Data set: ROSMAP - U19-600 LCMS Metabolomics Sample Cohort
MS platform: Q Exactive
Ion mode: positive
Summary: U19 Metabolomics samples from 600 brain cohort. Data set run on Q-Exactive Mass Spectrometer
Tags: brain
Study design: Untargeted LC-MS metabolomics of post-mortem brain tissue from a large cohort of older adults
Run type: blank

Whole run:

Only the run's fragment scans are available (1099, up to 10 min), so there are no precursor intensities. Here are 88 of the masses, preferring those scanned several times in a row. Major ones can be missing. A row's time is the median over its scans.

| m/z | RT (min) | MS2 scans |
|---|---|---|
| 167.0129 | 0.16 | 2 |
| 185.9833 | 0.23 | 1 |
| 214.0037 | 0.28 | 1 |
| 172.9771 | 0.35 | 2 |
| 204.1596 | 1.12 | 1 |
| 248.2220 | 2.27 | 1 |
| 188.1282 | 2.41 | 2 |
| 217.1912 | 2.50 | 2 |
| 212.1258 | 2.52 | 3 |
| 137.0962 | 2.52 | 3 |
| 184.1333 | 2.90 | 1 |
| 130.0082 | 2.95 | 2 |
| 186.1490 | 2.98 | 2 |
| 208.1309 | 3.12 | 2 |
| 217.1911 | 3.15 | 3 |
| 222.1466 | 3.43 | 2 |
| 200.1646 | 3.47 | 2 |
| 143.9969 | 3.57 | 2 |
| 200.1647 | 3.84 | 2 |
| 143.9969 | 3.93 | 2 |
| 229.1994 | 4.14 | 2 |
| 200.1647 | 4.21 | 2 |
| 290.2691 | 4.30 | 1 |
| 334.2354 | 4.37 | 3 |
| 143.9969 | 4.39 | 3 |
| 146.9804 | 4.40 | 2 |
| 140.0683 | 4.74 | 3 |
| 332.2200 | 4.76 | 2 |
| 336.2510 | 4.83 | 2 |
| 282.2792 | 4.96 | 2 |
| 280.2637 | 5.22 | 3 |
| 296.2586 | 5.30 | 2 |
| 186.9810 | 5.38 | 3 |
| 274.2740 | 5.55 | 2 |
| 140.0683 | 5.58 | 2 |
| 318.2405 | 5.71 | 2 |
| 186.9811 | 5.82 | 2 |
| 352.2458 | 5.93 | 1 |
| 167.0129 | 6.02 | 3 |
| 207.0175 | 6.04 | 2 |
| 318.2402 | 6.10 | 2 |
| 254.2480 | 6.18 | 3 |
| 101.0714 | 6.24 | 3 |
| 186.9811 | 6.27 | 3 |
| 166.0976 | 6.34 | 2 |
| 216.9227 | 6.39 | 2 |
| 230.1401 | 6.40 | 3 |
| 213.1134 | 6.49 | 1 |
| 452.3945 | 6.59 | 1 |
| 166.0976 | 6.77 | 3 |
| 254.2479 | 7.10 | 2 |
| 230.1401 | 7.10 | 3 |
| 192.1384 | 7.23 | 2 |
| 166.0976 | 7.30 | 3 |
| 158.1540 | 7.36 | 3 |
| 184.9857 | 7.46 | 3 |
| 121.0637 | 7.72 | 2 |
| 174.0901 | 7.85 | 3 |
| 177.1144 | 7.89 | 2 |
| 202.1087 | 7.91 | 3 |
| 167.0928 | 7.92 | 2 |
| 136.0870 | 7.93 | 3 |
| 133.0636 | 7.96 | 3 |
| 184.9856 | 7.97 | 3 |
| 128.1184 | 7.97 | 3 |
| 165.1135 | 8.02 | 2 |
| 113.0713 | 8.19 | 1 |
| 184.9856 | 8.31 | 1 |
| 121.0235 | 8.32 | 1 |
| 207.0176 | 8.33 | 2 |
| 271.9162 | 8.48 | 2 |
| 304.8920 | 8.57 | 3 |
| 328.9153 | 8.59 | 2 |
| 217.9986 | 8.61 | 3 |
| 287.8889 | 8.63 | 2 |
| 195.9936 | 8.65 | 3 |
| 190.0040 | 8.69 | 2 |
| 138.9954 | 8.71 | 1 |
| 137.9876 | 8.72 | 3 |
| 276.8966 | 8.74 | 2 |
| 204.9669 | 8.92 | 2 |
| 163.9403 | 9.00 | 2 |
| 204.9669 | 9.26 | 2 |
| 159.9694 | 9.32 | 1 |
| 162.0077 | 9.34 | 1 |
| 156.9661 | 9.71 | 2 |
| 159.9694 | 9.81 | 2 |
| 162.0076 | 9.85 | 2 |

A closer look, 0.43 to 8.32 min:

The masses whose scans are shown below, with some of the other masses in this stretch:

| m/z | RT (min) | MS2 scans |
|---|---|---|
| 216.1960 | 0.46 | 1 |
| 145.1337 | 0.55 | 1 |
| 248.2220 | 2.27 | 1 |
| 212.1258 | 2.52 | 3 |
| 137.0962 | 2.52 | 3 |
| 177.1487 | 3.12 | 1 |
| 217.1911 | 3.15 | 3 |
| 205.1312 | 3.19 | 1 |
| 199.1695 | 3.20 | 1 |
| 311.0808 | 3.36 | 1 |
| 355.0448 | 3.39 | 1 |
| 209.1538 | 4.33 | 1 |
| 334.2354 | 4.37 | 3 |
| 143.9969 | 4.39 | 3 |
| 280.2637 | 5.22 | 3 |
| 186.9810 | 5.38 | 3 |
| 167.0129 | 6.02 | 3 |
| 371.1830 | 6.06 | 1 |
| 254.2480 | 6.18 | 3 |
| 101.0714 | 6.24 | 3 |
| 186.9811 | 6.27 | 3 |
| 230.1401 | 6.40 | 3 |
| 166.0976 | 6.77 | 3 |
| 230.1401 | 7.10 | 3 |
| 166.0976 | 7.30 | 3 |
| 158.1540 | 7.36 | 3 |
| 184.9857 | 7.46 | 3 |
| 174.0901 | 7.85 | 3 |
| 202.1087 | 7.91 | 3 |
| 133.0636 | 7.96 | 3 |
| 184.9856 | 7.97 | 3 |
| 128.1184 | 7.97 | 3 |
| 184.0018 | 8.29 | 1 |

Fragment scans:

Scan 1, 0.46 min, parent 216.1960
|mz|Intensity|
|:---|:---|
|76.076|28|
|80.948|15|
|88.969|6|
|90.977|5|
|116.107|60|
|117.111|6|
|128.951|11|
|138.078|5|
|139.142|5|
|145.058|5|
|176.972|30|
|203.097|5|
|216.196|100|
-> C12H26NO2+; most likely C12H25NO2 as [M+H]+. No structure assigned. (p = 0.76).
Assigned peaks:
- 216.196 C12H26NO2+ precursor
- 116.107 C6H14NO+
- 76.076 C3H10NO+
Possible structures for C12H25NO2 [M+H]+ (probability):
- 1-(2-hydroxypropyl)-2,2,6,6-tetramethylpiperidin-4-ol, CC(O)CN1C(C)(C)CC(O)CC1(C)C (31%)
- 1-(3-hydroxypropyl)-2,2,6,6-tetramethylpiperidin-4-ol, CC1(C)CC(O)CC(C)(C)N1CCCO (in silico) (4%)
- not listed (65%)

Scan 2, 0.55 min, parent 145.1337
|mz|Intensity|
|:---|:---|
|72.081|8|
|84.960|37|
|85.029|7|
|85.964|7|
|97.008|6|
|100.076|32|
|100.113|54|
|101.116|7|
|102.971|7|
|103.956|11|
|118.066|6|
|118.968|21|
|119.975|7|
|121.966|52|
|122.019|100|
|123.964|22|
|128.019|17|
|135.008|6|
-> C7H17N2O+; most likely C7H16N2O as [M+H]+. No structure assigned. Much of the strong signal is not assigned to this ion.

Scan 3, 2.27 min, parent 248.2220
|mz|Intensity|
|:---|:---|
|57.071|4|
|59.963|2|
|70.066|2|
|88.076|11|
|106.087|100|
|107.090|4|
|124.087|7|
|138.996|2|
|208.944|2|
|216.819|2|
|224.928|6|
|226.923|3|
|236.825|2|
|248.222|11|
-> C13H30NO3+; most likely C13H29NO3 as [M+H]+. No structure assigned. (p = 0.81). Class: Organonitrogen compounds.
Assigned peaks:
- 248.222 C13H30NO3+ precursor
- 106.087 C4H12NO2+
- 88.076 C4H10NO+
- 57.071 C4H9+

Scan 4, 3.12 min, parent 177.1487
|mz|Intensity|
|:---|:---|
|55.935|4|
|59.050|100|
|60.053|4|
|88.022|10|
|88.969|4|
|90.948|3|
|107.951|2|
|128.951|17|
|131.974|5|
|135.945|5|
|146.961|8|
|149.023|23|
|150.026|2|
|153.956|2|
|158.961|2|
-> Tentative composition C9H21O3+. (p = 0.85). Class: Organooxygen compounds.
Assigned peaks:
- 59.050 C3H7O+

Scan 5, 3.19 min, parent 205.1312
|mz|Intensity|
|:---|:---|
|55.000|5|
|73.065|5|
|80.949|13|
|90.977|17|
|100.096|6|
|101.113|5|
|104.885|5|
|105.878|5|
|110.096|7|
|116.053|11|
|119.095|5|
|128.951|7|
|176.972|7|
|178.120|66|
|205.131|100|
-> The ion is C10H18N2NaO+. A better scan would help confirm this. (p = 0.93).
Assigned peaks:
- 205.131 C10H18N2NaO+ precursor
- 178.120 C9H17NNaO+
- 110.096 C7H12N+
- 73.065 C4H9O+

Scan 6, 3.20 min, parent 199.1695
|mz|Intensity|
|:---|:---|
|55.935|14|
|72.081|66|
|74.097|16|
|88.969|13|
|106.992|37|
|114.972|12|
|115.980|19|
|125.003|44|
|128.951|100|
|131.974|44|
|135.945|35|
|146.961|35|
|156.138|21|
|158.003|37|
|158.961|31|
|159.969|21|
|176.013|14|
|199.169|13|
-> C12H23O2+; most likely C12H22O2 as [M+H]+. No structure assigned. Much of the strong signal is not assigned to this ion.

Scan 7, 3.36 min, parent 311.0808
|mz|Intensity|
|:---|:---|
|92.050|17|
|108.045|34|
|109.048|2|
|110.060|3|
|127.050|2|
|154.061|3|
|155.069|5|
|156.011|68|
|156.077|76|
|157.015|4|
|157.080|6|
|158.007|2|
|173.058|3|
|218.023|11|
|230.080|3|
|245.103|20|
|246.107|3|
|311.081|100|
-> Sulfadimethoxine, C12H14N4O4S, [M+H]+, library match (level 2). SMILES COc1cc(NS(=O)(=O)c2ccc(N)cc2)nc(OC)n1 Could also be Sulfadoxine (COc1ncnc(NS(=O)(=O)c2ccc(N)cc2)c1OC). (Benzenoids > Benzene and substituted derivatives).
Assigned peaks:
- 311.081 C12H15N4O4S+ precursor
- 245.103 C12H13N4O2+
- 218.023 C6H8N3O4S+
- 156.077 C6H10N3O2+
- 156.011 C6H6NO2S+
- 154.061 C6H8N3O2+
- 127.050 C5H7N2O2+
- 110.060 C6H8NO+
- 108.045 C6H6NO+
- 92.050 C6H6N+

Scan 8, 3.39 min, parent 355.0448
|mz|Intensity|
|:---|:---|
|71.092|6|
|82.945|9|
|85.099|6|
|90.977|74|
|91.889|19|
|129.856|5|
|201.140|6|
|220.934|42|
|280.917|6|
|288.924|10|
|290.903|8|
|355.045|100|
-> Elutes with scan 7, and the two masses fit one molecule, C12H14N4O4S, as [M+H]+ there and [M+2Na-H]+ here. Without that clue: Likely inorganic or metal-containing ion. (p = 0.80)

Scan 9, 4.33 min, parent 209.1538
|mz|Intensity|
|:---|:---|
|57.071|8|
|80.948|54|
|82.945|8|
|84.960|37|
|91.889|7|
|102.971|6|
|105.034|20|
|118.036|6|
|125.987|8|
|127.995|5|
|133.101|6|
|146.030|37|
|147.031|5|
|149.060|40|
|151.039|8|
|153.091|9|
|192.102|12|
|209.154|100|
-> Tentative composition C13H21O2+. A better scan would help confirm this. Much of the strong signal is not assigned to this ion.

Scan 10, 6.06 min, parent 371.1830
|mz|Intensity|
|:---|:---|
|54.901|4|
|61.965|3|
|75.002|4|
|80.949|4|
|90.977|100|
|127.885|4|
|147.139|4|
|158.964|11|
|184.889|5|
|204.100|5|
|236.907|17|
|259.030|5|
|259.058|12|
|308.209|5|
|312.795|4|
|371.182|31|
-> Tentative composition C20H28NaO5+. A better scan would help confirm this. Much of the strong signal is not assigned to this ion.

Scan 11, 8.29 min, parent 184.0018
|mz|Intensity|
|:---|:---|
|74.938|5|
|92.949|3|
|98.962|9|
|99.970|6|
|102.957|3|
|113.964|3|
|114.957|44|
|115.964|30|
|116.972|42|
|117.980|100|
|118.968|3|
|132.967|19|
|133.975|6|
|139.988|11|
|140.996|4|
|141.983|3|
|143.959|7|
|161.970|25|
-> Likely inorganic or metal-containing ion. (p = 0.80)

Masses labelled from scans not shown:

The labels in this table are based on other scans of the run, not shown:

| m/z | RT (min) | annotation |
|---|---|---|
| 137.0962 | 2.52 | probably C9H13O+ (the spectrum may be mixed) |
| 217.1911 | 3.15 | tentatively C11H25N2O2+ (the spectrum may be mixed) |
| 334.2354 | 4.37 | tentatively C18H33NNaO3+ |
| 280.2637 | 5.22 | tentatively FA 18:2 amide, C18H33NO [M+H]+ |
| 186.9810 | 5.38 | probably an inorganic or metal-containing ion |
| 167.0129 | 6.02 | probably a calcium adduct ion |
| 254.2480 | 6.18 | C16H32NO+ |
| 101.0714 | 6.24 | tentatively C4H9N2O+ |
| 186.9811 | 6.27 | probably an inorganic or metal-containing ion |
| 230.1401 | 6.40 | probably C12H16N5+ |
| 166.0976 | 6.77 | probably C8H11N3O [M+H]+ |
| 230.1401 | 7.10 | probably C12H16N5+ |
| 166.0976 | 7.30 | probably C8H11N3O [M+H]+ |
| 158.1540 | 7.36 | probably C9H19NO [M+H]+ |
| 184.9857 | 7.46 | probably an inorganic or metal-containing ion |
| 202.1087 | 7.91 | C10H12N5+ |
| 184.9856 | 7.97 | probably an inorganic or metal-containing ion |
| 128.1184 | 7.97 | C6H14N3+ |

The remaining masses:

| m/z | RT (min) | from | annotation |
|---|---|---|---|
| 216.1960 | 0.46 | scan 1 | probably C12H25NO2 [M+H]+ |
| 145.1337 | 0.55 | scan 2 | probably C7H16N2O [M+H]+ (the spectrum may be mixed) |
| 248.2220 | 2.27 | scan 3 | probably C13H29NO3 [M+H]+ |
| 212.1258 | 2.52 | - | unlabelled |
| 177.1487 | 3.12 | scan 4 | tentatively C9H21O3+ |
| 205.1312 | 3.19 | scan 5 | probably C10H18N2NaO+ |
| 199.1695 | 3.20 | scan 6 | probably C12H22O2 [M+H]+ (the spectrum may be mixed) |
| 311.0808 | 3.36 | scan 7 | putatively Sulfadimethoxine or an isomer, C12H14N4O4S [M+H]+, often an added standard |
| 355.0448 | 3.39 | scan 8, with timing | probably [M+2Na-H]+ of the molecule that gives 311.0808 (putatively Sulfadimethoxine or an isomer), often an added standard |
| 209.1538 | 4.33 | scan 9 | tentatively C13H21O2+ (the spectrum may be mixed) |
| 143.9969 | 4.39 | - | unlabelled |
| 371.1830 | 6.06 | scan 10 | tentatively C20H28NaO5+ (the spectrum may be mixed) |
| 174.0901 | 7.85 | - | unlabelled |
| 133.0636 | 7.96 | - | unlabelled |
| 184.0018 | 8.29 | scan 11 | probably an inorganic or metal-containing ion |

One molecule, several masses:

- At 3.36 min, 2 masses probably come from one molecule, putatively Sulfadimethoxine or an isomer (C12H14N4O4S), often an added standard: 311.0808 [M+H]+ and 355.0448 [M+2Na-H]+.